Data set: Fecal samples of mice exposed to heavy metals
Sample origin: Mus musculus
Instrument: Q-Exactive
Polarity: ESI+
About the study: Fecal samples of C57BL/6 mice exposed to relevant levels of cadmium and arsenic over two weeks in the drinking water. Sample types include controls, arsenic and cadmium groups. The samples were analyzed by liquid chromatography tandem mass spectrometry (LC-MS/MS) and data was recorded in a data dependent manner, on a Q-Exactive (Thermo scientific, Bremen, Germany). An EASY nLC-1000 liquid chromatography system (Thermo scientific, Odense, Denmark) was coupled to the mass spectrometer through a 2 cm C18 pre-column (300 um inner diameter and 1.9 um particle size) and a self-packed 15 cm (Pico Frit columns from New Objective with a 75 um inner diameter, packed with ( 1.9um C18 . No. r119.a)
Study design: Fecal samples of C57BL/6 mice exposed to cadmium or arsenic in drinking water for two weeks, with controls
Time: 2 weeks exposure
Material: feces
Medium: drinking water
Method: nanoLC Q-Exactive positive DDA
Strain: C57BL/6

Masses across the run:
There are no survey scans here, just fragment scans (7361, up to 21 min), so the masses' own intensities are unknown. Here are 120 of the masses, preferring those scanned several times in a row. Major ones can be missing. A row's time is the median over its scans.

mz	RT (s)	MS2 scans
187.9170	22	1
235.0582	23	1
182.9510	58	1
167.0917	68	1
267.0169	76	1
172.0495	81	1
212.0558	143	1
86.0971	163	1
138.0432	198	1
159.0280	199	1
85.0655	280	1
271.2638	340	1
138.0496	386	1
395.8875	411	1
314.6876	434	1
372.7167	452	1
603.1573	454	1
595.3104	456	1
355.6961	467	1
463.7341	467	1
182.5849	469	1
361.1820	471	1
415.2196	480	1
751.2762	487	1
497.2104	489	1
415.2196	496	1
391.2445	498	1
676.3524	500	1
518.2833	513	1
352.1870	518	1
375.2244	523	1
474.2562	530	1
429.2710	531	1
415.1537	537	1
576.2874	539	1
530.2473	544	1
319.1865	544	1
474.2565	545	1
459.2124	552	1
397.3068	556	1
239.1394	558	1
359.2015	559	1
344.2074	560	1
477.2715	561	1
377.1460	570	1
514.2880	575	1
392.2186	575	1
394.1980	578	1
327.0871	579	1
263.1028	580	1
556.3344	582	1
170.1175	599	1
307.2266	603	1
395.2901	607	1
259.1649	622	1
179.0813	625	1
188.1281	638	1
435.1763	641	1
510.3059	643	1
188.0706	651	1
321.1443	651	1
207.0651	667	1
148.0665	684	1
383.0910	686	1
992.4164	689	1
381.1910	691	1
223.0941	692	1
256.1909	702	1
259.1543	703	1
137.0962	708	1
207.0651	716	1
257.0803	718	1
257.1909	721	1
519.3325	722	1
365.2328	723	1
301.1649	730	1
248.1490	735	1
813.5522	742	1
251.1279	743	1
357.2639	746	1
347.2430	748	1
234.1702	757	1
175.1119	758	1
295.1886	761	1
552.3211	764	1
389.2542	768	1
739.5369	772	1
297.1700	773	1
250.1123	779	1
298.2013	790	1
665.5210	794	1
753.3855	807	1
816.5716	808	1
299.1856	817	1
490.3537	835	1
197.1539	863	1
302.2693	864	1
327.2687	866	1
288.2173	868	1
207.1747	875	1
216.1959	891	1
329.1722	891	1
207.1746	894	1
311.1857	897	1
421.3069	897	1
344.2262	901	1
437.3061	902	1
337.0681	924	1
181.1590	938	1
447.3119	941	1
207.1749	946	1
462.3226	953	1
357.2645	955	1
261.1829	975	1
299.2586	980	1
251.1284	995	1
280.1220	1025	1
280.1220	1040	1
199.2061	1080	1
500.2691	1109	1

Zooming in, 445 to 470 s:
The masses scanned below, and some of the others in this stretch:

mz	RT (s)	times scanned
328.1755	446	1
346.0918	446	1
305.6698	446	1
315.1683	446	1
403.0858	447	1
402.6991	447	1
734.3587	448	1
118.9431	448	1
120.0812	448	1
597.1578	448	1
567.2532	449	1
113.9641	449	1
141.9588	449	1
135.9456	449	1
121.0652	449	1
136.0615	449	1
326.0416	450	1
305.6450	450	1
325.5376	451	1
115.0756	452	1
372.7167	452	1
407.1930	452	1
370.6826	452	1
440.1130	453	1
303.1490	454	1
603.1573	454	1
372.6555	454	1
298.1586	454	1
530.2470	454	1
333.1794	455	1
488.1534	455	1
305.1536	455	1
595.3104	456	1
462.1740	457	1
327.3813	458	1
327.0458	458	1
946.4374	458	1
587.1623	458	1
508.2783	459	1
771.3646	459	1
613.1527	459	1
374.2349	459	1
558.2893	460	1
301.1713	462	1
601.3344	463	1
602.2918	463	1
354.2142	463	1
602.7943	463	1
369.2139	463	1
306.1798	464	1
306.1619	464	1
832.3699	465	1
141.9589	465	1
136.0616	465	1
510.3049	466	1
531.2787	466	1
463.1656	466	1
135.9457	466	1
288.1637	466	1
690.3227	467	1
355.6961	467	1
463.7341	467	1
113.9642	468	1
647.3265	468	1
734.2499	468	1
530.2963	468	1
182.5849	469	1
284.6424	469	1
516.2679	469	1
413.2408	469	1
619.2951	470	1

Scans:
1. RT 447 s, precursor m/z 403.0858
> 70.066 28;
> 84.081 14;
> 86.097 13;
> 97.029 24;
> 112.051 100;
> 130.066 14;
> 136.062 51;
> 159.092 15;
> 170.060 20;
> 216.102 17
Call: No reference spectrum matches. No confident formula. Small ions: 159.092 C10H11N2+, 130.066 C9H8N+, 112.051 C4H6N3O+, 97.029 C5H5O2+, 86.097 C5H12N+, 84.081 C5H10N+, 70.066 C4H8N+.

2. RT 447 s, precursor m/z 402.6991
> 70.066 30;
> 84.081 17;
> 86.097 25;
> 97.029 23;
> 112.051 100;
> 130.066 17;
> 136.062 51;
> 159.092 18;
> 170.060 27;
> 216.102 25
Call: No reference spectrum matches. No confident formula. Small ions: 159.092 C10H11N2+, 130.066 C9H8N+, 112.051 C4H6N3O+, 97.029 C5H5O2+, 86.097 C5H12N+, 84.081 C5H10N+, 70.066 C4H8N+.

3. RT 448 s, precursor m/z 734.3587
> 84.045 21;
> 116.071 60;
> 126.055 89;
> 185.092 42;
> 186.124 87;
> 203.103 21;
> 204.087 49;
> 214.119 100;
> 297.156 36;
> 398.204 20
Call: C30H52N7O14+; most likely C30H51N7O14 as [M+H]+. No structure assigned.
Peak formulas, by exact mass:
- 84.045 = C4H6NO+
- 116.071 = C5H10NO2+
- 126.055 = C6H8NO2+
- 185.092 = C8H13N2O3+
- 186.124 = C8H16N3O2+
- 203.103 = C8H15N2O4+
- 204.087 = C8H14NO5+
- 214.119 = C9H16N3O3+

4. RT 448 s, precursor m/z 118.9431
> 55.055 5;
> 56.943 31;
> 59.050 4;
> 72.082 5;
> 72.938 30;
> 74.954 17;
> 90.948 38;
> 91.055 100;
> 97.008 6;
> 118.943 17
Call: Probably not a sample metabolite as such: iron adduct ion, FeCH3O3+.

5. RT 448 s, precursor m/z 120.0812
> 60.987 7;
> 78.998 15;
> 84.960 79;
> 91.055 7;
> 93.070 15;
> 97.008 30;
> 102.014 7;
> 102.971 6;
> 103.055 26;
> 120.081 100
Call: Ion formula C8H10N+; adduct and structure open.

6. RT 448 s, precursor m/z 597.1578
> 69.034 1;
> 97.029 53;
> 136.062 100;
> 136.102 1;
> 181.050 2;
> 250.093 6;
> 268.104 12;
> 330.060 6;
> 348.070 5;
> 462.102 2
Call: Tentatively Nc1ncnc2c1ncn2C1OC(COP(=O)(O)OC2C(CO)OC(n3cnc4c(N)ncnc43)C2O)C(O)C1O or a related isomer (C20H25N10O10P, [M+H]+).
Peak formulas, by exact mass:
- 97.029 = C5H5O2+
Candidates for C20H25N10O10P [M+H]+, with the chance of each:
- Nc1ncnc2c1ncn2C1OC(COP(=O)(O)OC2C(CO)OC(n3cnc4c(N)ncnc43)C2O)C(O)C1O (0.32)
- Nc1ncnc2c1ncn2C1OC(COP(=O)(O)OC2C(O)C(CO)OC2n2cnc3c(N)ncnc32)C(O)C1O (0.10)
- Nc1ncnc2c1ncn2C1OC(COP(=O)(O)OCC2OC(n3cnc4c(N)ncnc43)C(O)C2O)C(O)C1O (0.04)
- COC1OC(n2cnc3c(N)ncnc32)C(O)C1OP(=O)(O)OCC1OC(n2cnc3c(N)ncnc32)C(O)C1O (0.04)
- other (0.50)

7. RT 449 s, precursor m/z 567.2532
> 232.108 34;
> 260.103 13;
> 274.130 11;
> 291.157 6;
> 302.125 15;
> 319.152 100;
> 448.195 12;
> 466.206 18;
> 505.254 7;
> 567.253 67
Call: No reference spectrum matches. Formula candidates: C22H39N4O13+ 0.33; C23H43N4O8S2+ 0.16.

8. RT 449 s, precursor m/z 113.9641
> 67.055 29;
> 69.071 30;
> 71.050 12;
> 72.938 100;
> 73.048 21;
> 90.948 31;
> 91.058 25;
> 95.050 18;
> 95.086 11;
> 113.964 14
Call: Probably not a sample metabolite as such: iron adduct ion, FeC2H4NO+.

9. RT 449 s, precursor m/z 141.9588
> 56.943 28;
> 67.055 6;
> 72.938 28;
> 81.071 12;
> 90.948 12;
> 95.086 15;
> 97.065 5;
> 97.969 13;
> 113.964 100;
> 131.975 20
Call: Probably not a sample metabolite as such: iron adduct ion, FeC3H4NO2+.

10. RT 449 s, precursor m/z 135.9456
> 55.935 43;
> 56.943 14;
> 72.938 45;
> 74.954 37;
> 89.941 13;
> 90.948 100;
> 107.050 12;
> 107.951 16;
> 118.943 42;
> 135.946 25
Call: Likely inorganic or metal-containing ion.

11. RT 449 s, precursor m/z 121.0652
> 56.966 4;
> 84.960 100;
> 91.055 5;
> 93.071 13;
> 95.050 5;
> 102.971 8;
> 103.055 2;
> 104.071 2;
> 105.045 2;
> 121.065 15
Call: Ion formula C8H9O+; adduct and structure open. This scan alone may not settle the call. Some main peaks are unassigned, so the spectrum may be mixed.

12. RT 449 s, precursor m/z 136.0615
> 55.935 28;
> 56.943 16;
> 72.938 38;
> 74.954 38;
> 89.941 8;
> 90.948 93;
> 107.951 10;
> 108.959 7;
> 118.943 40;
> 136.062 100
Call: Tentative composition C5H6N5+. Some main peaks are unassigned, so the spectrum may be mixed.

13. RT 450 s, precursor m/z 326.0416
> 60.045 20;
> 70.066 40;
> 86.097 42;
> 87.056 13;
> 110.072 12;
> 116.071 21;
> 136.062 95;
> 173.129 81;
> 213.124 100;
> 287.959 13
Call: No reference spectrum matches. No confident formula. Small ions: 116.071 C5H10NO2+, 110.072 C5H8N3+, 87.056 C3H7N2O+, 86.097 C5H12N+, 70.066 C4H8N+, 60.045 C2H6NO+.

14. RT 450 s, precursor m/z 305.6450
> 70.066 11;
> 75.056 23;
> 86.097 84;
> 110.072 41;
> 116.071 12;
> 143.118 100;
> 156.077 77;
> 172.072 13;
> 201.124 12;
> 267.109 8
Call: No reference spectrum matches. No confident formula. Small ions: 86.097 C5H12N+, 75.056 C2H7N2O+, 70.066 C4H8N+.

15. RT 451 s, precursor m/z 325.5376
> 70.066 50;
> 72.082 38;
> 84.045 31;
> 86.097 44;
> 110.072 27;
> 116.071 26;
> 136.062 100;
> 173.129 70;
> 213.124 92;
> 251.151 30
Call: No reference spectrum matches. No confident formula. Small ions: 116.071 C5H10NO2+, 110.072 C5H8N3+, 86.097 C5H12N+, 84.045 C4H6NO+, 72.082 C4H10N+, 70.066 C4H8N+.

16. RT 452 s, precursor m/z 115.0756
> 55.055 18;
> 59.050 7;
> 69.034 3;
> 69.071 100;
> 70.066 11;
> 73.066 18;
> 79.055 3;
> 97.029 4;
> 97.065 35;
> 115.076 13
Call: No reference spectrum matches. No confident formula. Mass differences fit H2O to 97.065, C2H2O to 73.066, CH2O2 to 69.071, C2H4O2 to 55.055. Small ions: 97.065 C6H9O+, 73.066 C4H9O+, 70.066 C4H8N+, 69.071 C5H9+, 59.050 C3H7O+, 55.055 C4H7+.

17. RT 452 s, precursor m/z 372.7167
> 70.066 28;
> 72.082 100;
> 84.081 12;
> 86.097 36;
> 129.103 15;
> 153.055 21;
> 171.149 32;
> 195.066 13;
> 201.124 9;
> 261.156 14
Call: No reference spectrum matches. No confident formula. Small ions: 86.097 C5H12N+, 84.081 C5H10N+, 72.082 C4H10N+, 70.066 C4H8N+.

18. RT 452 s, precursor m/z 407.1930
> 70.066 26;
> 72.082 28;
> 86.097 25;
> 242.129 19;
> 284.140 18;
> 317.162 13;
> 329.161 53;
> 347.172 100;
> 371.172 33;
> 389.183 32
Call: Tentative composition C19H27N4O6+.
Peak formulas, by exact mass:
- 70.066 = C4H8N+
- 72.082 = C4H10N+
- 86.097 = C5H12N+
- 242.129 = C14H16N3O+
- 284.140 = C16H18N3O2+
- 317.162 = C16H21N4O3+
- 329.161 = C17H21N4O3+
- 347.172 = C17H23N4O4+
- 371.172 = C19H23N4O4+
- 389.183 = C19H25N4O5+

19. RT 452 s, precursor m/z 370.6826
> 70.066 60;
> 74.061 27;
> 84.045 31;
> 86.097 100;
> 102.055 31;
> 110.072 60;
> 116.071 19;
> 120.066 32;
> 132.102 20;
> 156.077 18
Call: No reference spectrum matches. No confident formula. Small ions: 156.077 C6H10N3O2+, 120.066 C4H10NO3+, 116.071 C5H10NO2+, 110.072 C5H8N3+, 102.055 C4H8NO2+, 86.097 C5H12N+, 84.045 C4H6NO+, 74.061 C3H8NO+, 70.066 C4H8N+.

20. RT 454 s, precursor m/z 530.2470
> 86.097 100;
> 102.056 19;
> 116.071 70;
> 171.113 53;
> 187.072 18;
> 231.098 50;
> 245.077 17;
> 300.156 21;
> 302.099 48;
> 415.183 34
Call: C22H36N5O10+; most likely C22H35N5O10 as [M+H]+. No structure assigned. Class: Polypeptides.
Peak formulas, by exact mass:
- 86.097 = C5H12N+
- 102.056 = C4H8NO2+
- 116.071 = C5H10NO2+
- 171.113 = C8H15N2O2+
- 187.072 = C7H11N2O4+
- 231.098 = C9H15N2O5+
- 245.077 = C9H13N2O6+
- 300.156 = C13H22N3O5+
- 302.099 = C11H16N3O7+
- 415.183 = C17H27N4O8+

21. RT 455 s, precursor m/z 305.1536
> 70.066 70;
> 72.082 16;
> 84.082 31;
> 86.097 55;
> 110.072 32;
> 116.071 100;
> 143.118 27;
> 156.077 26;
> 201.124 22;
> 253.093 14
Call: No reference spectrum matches. Formula candidates: C13H25N2O4S+ 0.12. Small ions: 116.071 C5H10NO2+, 110.072 C5H8N3+, 86.097 C5H12N+, 84.082 C5H10N+, 72.082 C4H10N+, 70.066 C4H8N+.

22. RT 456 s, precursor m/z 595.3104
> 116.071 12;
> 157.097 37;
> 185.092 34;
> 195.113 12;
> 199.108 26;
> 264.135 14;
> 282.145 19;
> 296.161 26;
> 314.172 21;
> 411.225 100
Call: C27H43N6O9+; most likely C27H42N6O9 as [M+H]+. No structure assigned. Class: Polypeptides.
Peak formulas, by exact mass:
- 116.071 = C5H10NO2+
- 157.097 = C7H13N2O2+
- 185.092 = C8H13N2O3+
- 195.113 = C10H15N2O2+
- 199.108 = C9H15N2O3+
- 264.135 = C13H18N3O3+
- 282.145 = C13H20N3O4+
- 296.161 = C14H22N3O4+
- 314.172 = C14H24N3O5+
- 411.225 = C19H31N4O6+
Candidates for C27H42N6O9 [M+H]+, with the chance of each:
- CC(O)C(NC(=O)C1CCCN1C(=O)C1CCCN1C(=O)C1CCCN1C(=O)C(N)CO)C(=O)N1CCCC1C(=O)O (in silico) (0.22)
- other (0.78)

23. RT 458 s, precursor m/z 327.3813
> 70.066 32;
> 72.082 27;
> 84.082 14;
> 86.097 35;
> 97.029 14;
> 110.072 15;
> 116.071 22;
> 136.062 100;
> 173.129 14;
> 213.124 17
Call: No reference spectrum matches. No confident formula. Small ions: 116.071 C5H10NO2+, 110.072 C5H8N3+, 97.029 C5H5O2+, 86.097 C5H12N+, 84.082 C5H10N+, 72.082 C4H10N+, 70.066 C4H8N+.

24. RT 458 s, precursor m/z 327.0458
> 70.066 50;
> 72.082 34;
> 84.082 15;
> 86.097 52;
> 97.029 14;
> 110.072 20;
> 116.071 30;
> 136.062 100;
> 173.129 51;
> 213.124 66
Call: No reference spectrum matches. No confident formula. Small ions: 116.071 C5H10NO2+, 110.072 C5H8N3+, 97.029 C5H5O2+, 86.097 C5H12N+, 84.082 C5H10N+, 72.082 C4H10N+, 70.066 C4H8N+.

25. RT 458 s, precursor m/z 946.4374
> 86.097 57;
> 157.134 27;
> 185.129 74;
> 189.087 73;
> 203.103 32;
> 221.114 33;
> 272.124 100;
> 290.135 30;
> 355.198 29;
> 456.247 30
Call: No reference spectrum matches. No confident formula. Small ions: 86.097 C5H12N+.

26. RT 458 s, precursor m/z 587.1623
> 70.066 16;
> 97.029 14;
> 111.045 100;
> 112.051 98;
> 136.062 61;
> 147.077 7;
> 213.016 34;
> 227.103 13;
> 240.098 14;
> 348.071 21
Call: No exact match. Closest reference: a known compound, Nc1ccn(C2OC(CO)C(OP(=O)(O)OCC3OC(n4cnc5c(N)ncnc54)C(O)C3O)C2O)c(=O)n1 ([M+H]+ 573.1453), shifted by +14.0157 (+CH2). Ion C20H28N8O11P+, neutral C20H27N8O11P. Treat the relationship as a lead only.
Peak formulas, by exact mass:
- 70.066 = C4H8N+
- 97.029 = C5H5O2+
- 111.045 = C6H7O2+
- 112.051 = C4H6N3O+
- 147.077 = C5H11N2O3+

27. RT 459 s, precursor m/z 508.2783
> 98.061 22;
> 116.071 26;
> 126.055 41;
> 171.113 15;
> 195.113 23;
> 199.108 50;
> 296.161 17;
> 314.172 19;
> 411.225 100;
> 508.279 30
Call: C24H38N5O7+; most likely C24H37N5O7 as [M+H]+. No structure assigned. Class: Polypeptides.
Peak formulas, by exact mass:
- 98.061 = C5H8NO+
- 116.071 = C5H10NO2+
- 126.055 = C6H8NO2+
- 171.113 = C8H15N2O2+
- 195.113 = C10H15N2O2+
- 199.108 = C9H15N2O3+
- 296.161 = C14H22N3O4+
- 314.172 = C14H24N3O5+
- 411.225 = C19H31N4O6+
- 508.279 = C24H38N5O7+ (precursor)
Candidates for C24H37N5O7 [M+H]+, with the chance of each:
- CC(O)C(NC(=O)C1CCCN1C(=O)C1CCCN1C(=O)C1CCCN1)C(=O)N1CCCC1C(=O)O (in silico) (0.13)
- CC(O)C(NC(=O)C1CCCN1C(=O)C1CCCN1)C(=O)N1CCCC1C(=O)N1CCCC1C(=O)O (0.10)
- other (0.77)

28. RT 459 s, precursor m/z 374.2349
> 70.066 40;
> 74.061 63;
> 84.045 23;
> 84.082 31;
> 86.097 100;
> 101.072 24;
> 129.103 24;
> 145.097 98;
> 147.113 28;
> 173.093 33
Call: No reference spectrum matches. No confident formula. Small ions: 173.093 C7H13N2O3+, 147.113 C6H15N2O2+, 145.097 C6H13N2O2+, 101.072 C4H9N2O+, 86.097 C5H12N+, 84.082 C5H10N+, 84.045 C4H6NO+, 74.061 C3H8NO+, 70.066 C4H8N+.

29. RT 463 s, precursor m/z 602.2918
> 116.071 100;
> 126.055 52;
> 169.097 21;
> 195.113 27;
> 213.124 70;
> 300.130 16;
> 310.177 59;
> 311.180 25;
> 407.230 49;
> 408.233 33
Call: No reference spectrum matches. No confident formula. Small ions: 116.071 C5H10NO2+.

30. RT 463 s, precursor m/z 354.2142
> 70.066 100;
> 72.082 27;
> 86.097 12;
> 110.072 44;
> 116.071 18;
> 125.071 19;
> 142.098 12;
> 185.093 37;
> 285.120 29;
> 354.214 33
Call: C16H28N5O4+; most likely C16H27N5O4 as [M+H]+. No structure assigned.
Peak formulas, by exact mass:
- 70.066 = C4H8N+
- 72.082 = C4H10N+
- 86.097 = C5H12N+
- 110.072 = C5H8N3+
- 116.071 = C5H10NO2+
- 125.071 = C6H9N2O+
- 142.098 = C6H12N3O+
- 185.093 = C8H13N2O3+
- 354.214 = C16H28N5O4+ (precursor)

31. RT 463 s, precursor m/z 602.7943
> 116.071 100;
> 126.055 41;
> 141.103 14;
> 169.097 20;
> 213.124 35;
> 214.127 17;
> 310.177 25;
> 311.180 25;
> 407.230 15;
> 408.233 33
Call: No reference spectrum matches. No confident formula. Small ions: 116.071 C5H10NO2+.

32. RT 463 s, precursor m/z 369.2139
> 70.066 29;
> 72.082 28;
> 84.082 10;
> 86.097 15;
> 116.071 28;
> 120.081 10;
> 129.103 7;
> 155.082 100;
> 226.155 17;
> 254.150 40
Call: C17H29N4O5+; most likely C17H28N4O5 as [M+H]+. No structure assigned.
Peak formulas, by exact mass:
- 70.066 = C4H8N+
- 72.082 = C4H10N+
- 84.082 = C5H10N+
- 86.097 = C5H12N+
- 116.071 = C5H10NO2+
- 120.081 = C8H10N+
- 129.103 = C6H13N2O+
- 155.082 = C7H11N2O2+
- 226.155 = C11H20N3O2+
- 254.150 = C12H20N3O3+
Candidates for C17H28N4O5 [M+H]+, with the chance of each:
- CC(C)C(NC(=O)C1CCCN1C(=O)CN)C(=O)N1CCCC1C(=O)O (in silico) (0.08)
- CC(C)C(NC(=O)CNC(=O)C1CCCN1)C(=O)N1CCCC1C(=O)O (in silico) (0.07)
- other (0.85)

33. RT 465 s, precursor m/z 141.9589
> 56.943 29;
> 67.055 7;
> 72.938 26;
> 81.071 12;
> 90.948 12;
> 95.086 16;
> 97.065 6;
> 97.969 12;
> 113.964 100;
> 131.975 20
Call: Probably not a sample metabolite as such: iron adduct ion, FeC3H4NO2+.

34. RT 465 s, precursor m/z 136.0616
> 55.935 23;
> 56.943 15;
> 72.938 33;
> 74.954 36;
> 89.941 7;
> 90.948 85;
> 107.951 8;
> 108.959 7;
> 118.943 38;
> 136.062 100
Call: Tentative composition C5H6N5+. Some main peaks are unassigned, so the spectrum may be mixed.

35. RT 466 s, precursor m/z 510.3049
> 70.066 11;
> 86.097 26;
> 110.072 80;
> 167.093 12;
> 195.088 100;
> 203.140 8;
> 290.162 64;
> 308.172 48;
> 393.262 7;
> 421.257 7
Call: Tentative composition C23H40N7O6+. Class: Polypeptides.
Peak formulas, by exact mass:
- 70.066 = C4H8N+
- 86.097 = C5H12N+
- 110.072 = C5H8N3+
- 167.093 = C7H11N4O+
- 203.140 = C9H19N2O3+
- 308.172 = C14H22N5O3+
- 393.262 = C19H33N6O3+
- 421.257 = C20H33N6O4+

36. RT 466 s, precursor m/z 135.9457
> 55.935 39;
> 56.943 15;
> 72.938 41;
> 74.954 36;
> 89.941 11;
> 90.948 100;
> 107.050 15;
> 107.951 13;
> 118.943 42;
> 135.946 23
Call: Likely inorganic or metal-containing ion.

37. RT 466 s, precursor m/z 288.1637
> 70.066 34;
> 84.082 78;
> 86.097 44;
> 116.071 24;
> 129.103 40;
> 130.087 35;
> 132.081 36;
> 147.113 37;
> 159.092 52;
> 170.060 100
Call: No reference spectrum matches. No confident formula. Small ions: 147.113 C6H15N2O2+, 116.071 C5H10NO2+, 86.097 C5H12N+, 84.082 C5H10N+, 70.066 C4H8N+.

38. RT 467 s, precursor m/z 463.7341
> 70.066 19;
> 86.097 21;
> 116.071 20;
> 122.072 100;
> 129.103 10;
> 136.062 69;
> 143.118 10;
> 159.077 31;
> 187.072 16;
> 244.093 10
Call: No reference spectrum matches. No confident formula. Small ions: 159.077 C6H11N2O3+, 122.072 C6H8N3+, 116.071 C5H10NO2+, 86.097 C5H12N+, 70.066 C4H8N+.

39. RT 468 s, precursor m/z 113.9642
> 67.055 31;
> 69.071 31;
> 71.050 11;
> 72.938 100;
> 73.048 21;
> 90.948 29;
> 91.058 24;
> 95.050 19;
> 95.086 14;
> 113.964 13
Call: Probably not a sample metabolite as such: iron adduct ion, FeC2H4NO+.

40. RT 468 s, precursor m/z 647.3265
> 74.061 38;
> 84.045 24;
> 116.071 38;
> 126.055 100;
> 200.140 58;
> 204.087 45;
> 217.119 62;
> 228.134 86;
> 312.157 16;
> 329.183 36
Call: Ion formula C27H47N6O12+; adduct and structure open.
Peak formulas, by exact mass:
- 74.061 = C3H8NO+
- 84.045 = C4H6NO+
- 116.071 = C5H10NO2+
- 126.055 = C6H8NO2+
- 200.140 = C9H18N3O2+
- 204.087 = C8H14NO5+
- 217.119 = C9H17N2O4+
- 228.134 = C10H18N3O3+
- 312.157 = C14H22N3O5+

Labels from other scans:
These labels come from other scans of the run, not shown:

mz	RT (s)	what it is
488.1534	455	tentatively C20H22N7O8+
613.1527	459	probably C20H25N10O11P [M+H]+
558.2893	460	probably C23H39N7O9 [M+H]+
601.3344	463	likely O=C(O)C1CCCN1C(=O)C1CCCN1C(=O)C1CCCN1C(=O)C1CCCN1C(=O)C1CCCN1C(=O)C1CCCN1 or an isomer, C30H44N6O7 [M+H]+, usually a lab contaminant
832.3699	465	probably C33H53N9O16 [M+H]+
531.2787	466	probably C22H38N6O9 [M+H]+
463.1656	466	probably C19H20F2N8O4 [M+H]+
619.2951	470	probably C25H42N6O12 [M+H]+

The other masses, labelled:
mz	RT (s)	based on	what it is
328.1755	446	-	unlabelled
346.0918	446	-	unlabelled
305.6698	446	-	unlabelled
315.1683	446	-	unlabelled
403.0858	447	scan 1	unlabelled
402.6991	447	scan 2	unlabelled
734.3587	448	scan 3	probably C30H51N7O14 [M+H]+
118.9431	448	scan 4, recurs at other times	probably an iron adduct ion (perhaps background, or a peak's tail)
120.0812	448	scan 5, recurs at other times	probably C8H10N+ (perhaps background, or a peak's tail)
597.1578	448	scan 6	tentatively Nc1ncnc2c1ncn2C1OC(COP(=O)(O)OC2C(CO)OC(n3cnc4c(N)ncnc43)C2O)C(O)C1O or an isomer, C20H25N10O10P [M+H]+
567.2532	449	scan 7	unlabelled
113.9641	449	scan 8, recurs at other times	probably an iron adduct ion (perhaps background, or a peak's tail)
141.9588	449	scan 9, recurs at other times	probably an iron adduct ion (perhaps background, or a peak's tail)
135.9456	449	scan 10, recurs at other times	probably an inorganic or metal-containing ion (perhaps background, or a peak's tail)
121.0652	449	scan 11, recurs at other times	probably C8H9O+ (the spectrum may be mixed) (perhaps background, or a peak's tail)
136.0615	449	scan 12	tentatively C5H6N5+ (the spectrum may be mixed)
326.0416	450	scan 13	unlabelled
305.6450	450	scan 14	unlabelled
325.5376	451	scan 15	unlabelled
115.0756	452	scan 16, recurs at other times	unlabelled (perhaps background, or a peak's tail)
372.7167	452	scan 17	unlabelled
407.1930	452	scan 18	tentatively C19H27N4O6+
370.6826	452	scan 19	unlabelled
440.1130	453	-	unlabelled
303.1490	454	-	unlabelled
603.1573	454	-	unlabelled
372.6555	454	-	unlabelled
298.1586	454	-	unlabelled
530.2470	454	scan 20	probably C22H35N5O10 [M+H]+
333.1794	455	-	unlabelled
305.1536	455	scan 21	unlabelled
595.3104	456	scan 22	probably C27H42N6O9 [M+H]+
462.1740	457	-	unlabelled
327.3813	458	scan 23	unlabelled
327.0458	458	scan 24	unlabelled
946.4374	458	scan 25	unlabelled
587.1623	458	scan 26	probably C20H27N8O11P [M+H]+
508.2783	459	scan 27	probably C24H37N5O7 [M+H]+
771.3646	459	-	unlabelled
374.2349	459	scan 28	unlabelled
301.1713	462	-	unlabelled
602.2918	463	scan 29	unlabelled
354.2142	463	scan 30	probably C16H27N5O4 [M+H]+
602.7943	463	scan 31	unlabelled
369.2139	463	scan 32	probably C17H28N4O5 [M+H]+
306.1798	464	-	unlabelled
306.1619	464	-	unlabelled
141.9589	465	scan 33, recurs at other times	probably an iron adduct ion (perhaps background, or a peak's tail)
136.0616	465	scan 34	tentatively C5H6N5+ (the spectrum may be mixed)
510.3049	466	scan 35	tentatively C23H40N7O6+
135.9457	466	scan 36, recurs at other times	probably an inorganic or metal-containing ion (perhaps background, or a peak's tail)
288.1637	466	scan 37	unlabelled
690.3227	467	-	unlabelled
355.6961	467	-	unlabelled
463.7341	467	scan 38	unlabelled
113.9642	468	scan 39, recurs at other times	probably an iron adduct ion (perhaps background, or a peak's tail)
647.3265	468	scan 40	C27H47N6O12+
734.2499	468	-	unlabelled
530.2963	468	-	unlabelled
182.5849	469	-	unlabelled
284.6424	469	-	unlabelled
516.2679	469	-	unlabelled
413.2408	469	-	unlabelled